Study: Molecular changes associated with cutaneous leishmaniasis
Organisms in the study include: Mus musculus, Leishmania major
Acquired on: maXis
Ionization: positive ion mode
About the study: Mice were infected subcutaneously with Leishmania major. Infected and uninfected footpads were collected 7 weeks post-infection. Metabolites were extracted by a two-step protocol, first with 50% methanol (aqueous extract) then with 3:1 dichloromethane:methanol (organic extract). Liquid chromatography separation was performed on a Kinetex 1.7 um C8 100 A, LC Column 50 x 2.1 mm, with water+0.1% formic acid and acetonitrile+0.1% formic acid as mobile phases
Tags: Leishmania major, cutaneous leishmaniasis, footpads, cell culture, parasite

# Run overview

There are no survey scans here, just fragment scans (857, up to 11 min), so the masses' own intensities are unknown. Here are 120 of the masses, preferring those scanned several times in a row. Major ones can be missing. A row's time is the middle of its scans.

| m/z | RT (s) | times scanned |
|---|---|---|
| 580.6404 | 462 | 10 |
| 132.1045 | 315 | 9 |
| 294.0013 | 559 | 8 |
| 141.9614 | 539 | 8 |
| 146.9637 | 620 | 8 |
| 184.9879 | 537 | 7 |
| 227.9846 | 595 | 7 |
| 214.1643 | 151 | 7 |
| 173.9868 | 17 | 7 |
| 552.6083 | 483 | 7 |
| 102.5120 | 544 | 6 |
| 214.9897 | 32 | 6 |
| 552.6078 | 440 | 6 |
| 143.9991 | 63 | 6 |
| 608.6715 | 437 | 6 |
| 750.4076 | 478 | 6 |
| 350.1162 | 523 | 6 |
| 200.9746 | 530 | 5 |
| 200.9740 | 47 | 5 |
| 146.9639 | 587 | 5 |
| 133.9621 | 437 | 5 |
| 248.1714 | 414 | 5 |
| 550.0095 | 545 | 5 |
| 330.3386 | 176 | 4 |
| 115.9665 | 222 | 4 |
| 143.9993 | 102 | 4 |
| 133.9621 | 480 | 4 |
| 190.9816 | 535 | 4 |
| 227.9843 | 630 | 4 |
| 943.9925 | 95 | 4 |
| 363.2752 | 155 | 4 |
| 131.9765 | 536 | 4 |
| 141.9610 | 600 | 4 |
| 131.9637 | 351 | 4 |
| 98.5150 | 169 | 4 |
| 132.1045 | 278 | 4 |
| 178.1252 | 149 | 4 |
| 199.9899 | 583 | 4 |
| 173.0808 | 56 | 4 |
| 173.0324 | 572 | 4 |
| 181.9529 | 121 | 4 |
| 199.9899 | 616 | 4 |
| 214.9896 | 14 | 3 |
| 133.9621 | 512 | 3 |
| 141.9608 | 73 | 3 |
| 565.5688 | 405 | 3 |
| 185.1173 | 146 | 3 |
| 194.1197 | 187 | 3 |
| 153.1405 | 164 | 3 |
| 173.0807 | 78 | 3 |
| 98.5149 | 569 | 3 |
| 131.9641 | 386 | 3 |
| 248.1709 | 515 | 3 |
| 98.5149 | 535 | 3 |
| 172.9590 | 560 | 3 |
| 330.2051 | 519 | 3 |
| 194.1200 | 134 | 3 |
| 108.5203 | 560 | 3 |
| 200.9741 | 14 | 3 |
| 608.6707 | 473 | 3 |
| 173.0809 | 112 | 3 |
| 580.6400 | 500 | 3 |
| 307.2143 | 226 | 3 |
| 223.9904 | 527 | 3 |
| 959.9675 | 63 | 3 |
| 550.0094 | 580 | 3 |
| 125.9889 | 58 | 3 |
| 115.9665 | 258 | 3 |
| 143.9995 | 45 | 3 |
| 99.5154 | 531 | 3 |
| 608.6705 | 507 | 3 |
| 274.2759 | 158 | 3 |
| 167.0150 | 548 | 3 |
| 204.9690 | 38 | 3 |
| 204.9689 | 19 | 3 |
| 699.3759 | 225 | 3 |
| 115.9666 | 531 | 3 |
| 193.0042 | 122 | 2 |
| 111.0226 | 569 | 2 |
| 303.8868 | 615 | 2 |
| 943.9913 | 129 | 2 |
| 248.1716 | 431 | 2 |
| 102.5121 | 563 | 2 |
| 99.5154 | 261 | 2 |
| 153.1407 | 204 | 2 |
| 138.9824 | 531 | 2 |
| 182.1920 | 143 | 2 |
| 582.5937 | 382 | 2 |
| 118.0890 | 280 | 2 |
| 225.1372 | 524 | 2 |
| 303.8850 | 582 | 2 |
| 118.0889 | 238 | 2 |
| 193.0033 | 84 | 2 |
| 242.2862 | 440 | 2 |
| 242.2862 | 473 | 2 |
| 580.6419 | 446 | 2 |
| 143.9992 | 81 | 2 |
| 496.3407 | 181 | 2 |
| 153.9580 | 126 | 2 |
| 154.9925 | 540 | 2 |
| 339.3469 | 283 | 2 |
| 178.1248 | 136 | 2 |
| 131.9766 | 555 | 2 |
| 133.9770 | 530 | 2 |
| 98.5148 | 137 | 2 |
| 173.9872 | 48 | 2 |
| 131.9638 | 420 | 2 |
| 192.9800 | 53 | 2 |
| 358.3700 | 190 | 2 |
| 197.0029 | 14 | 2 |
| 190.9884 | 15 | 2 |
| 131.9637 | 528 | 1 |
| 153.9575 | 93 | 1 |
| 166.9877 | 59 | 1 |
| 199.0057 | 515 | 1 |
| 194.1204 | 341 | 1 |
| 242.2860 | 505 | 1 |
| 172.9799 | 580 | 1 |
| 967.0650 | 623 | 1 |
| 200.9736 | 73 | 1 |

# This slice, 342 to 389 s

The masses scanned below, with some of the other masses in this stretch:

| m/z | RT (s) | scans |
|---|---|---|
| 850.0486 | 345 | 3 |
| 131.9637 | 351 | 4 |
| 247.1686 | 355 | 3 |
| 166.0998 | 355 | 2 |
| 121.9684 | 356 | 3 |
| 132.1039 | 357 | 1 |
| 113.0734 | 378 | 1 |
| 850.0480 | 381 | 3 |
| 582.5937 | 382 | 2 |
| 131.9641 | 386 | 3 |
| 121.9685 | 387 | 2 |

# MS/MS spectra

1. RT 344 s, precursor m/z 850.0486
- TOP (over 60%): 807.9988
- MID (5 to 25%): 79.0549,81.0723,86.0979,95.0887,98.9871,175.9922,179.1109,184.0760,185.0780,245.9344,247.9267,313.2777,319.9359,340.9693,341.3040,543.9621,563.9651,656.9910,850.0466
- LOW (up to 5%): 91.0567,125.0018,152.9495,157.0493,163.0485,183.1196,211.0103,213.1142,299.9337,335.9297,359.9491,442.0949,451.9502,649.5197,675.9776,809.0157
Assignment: Mass differences fit C3H6 to 807.9988.

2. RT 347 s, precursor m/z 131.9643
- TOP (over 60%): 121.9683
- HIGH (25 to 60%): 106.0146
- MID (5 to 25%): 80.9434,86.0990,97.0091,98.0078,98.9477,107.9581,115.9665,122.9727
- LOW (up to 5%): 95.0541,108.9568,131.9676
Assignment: Likely inorganic or metal-containing ion. This scan alone may not settle the call. Confidence 0.74.

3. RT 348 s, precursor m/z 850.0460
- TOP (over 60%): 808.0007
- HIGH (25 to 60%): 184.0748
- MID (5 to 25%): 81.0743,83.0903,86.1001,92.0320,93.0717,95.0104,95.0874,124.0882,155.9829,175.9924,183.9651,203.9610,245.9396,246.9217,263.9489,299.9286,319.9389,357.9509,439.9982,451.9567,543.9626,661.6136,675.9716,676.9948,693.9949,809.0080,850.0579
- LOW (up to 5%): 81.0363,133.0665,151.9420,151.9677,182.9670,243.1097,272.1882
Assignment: Mass differences fit C3H6 to 808.0007.

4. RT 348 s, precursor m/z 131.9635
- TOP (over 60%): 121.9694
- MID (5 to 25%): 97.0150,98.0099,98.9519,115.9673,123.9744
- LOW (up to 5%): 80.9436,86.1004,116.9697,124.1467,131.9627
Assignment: Likely inorganic or metal-containing ion. This scan alone may not settle the call. Confidence 0.72.

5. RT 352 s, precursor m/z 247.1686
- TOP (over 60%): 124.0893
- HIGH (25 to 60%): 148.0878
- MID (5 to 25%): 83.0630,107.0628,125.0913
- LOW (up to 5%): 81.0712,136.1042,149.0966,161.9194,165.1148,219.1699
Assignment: Ion formula probably C12H19N6+. This scan alone may not settle the call. Much of the strong signal is not assigned to this ion.

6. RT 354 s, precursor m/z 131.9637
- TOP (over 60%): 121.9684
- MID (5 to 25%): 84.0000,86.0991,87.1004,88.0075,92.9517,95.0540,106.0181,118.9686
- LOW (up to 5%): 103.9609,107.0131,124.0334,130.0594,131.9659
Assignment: Likely inorganic or metal-containing ion. This scan alone may not settle the call. Confidence 0.71.

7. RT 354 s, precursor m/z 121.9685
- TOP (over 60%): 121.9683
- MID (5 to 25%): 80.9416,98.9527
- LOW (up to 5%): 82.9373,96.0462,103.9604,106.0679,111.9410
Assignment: Likely inorganic or metal-containing ion. Confidence 0.80.

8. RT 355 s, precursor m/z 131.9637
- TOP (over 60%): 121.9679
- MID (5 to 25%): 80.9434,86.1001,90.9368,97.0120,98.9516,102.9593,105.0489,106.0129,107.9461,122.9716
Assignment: Likely inorganic or metal-containing ion. This scan alone may not settle the call. Confidence 0.77.

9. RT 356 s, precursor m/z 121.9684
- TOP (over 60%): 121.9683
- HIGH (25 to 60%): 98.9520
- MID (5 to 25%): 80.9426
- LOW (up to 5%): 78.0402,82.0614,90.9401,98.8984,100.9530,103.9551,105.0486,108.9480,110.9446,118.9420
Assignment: Likely inorganic or metal-containing ion. Confidence 0.80.

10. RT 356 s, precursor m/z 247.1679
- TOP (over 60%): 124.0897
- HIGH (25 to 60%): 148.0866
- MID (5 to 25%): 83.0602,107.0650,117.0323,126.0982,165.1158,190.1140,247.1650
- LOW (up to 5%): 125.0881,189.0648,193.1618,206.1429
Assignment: Ion formula probably C12H19N6+. This scan alone may not settle the call. Much of the strong signal is not assigned to this ion.

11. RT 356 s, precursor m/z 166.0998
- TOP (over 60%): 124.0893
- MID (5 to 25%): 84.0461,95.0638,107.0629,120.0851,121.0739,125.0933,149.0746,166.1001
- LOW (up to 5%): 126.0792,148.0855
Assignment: Mass differences fit C2H2O to 124.0893. Peaks explained: 148.0855 C8H10N3+, 84.0461 C4H6NO+. C8H12N3O+; most likely C8H11N3O as [M+H]+. No structure assigned.

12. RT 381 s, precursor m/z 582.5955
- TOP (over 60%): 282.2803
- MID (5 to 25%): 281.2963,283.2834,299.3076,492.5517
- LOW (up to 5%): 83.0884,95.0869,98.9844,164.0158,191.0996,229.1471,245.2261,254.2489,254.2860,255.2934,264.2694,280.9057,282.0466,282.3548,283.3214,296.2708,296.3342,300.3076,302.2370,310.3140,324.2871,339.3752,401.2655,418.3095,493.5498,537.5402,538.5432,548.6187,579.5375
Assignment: Ion formula probably C36H76N3O2+. Confidence 0.51.
Ranked candidates for C36H72N2O2 [M+NH4]+:
0.43 N-[2-(hexadecanoylamino)ethyl]octadecanamide, CCCCCCCCCCCCCCCCCC(=O)NCCNC(=O)CCCCCCCCCCCCCCC
0.57 none of these

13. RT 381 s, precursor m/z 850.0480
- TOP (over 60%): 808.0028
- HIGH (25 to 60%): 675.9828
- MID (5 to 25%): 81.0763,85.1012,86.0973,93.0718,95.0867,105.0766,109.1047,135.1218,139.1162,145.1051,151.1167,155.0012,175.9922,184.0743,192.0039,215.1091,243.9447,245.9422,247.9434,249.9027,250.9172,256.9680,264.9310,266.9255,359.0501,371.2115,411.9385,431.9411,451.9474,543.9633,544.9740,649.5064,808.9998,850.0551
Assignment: Mass differences fit C3H6 to 808.0028.

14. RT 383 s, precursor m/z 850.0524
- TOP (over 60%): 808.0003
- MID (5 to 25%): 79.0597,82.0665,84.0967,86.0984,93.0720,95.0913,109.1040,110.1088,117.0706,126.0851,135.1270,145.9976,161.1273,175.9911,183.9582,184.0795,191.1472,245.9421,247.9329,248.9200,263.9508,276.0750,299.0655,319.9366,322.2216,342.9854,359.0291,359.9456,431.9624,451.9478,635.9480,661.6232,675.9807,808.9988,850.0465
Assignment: Mass differences fit C3H6 to 808.0003.

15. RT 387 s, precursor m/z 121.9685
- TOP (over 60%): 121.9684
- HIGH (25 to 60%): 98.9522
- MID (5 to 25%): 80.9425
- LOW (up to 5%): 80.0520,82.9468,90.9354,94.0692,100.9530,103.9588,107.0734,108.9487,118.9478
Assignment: Likely inorganic or metal-containing ion. Confidence 0.80.

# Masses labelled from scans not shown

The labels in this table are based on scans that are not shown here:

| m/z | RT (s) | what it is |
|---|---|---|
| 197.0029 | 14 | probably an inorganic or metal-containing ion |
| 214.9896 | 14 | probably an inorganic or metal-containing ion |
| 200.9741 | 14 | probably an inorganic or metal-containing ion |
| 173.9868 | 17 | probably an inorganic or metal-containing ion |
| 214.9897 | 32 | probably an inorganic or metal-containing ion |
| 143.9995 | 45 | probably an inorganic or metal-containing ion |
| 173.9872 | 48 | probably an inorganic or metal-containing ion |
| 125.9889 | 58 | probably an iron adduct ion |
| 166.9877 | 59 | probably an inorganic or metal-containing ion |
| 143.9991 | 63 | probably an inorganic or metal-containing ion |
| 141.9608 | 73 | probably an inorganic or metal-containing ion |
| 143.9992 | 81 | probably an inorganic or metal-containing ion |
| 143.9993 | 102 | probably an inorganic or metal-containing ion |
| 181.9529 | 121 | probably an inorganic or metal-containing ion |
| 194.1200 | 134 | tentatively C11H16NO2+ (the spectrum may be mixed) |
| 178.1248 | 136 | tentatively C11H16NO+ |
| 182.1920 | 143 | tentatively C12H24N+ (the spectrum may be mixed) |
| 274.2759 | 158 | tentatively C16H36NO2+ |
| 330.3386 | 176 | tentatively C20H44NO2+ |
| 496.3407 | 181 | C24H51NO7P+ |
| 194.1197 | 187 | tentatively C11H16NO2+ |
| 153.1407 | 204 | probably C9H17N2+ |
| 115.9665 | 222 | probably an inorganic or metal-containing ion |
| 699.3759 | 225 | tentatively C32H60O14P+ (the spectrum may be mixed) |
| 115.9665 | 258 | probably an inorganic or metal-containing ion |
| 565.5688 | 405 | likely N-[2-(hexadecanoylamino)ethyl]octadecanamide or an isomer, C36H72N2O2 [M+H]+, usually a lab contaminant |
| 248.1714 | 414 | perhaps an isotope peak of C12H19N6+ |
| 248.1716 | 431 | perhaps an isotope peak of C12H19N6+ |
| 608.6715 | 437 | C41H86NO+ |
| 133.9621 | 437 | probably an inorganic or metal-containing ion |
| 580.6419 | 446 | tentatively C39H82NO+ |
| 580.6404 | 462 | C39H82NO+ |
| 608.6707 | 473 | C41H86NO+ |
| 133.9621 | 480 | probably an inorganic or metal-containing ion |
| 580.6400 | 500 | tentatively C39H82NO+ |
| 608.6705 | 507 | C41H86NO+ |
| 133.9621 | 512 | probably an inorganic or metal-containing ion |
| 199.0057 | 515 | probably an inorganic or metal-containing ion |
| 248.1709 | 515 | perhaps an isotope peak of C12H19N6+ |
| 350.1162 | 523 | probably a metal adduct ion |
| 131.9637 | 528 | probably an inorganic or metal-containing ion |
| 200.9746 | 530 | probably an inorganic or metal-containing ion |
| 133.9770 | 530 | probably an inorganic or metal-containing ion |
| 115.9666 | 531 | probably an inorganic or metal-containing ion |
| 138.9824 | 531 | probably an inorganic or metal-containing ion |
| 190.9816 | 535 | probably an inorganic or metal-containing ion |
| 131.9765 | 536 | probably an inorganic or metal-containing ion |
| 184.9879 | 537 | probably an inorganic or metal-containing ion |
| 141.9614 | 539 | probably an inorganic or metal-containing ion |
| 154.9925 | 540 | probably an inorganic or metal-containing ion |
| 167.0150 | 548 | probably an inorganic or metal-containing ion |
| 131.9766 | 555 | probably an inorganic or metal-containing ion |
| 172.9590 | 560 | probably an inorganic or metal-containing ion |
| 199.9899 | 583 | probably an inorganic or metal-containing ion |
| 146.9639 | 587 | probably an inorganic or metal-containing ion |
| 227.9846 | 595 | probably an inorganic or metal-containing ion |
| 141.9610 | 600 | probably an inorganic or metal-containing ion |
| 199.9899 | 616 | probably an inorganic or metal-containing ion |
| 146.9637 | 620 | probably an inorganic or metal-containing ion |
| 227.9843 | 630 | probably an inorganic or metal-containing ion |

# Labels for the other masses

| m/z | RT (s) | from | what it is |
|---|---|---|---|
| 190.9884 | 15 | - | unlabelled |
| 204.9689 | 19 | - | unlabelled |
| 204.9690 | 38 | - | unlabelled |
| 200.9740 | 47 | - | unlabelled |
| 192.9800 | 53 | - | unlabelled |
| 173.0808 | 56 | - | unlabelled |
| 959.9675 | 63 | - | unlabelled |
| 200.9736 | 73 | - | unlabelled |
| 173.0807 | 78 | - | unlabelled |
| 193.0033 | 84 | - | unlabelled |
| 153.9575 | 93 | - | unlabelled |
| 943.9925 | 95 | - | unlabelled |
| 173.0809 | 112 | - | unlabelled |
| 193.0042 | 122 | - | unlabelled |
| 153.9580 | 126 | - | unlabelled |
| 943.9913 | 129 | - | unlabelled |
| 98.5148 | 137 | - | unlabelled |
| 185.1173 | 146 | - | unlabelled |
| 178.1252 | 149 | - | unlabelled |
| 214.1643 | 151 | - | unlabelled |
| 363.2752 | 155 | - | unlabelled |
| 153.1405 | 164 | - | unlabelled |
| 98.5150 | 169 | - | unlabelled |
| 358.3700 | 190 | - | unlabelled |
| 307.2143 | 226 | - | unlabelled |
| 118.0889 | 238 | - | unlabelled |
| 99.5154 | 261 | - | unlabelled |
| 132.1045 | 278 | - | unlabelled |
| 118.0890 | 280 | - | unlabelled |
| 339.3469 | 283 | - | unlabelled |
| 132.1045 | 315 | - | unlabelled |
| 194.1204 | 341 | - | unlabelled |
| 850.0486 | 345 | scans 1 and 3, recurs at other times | unlabelled (perhaps background, or a peak's tail) |
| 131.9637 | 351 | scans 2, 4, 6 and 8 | probably an inorganic or metal-containing ion |
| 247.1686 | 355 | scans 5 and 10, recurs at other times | tentatively C12H19N6+ (the spectrum may be mixed) (perhaps background, or a peak's tail) |
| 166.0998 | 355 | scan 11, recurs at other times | probably C8H11N3O [M+H]+ (perhaps background, or a peak's tail) |
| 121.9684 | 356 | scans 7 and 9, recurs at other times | probably an inorganic or metal-containing ion (perhaps background, or a peak's tail) |
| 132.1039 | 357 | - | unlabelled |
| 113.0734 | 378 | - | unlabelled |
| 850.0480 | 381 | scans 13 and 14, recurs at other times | unlabelled (perhaps background, or a peak's tail) |
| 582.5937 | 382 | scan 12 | tentatively C36H76N3O2+ |
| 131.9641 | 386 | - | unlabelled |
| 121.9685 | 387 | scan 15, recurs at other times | probably an inorganic or metal-containing ion (perhaps background, or a peak's tail) |
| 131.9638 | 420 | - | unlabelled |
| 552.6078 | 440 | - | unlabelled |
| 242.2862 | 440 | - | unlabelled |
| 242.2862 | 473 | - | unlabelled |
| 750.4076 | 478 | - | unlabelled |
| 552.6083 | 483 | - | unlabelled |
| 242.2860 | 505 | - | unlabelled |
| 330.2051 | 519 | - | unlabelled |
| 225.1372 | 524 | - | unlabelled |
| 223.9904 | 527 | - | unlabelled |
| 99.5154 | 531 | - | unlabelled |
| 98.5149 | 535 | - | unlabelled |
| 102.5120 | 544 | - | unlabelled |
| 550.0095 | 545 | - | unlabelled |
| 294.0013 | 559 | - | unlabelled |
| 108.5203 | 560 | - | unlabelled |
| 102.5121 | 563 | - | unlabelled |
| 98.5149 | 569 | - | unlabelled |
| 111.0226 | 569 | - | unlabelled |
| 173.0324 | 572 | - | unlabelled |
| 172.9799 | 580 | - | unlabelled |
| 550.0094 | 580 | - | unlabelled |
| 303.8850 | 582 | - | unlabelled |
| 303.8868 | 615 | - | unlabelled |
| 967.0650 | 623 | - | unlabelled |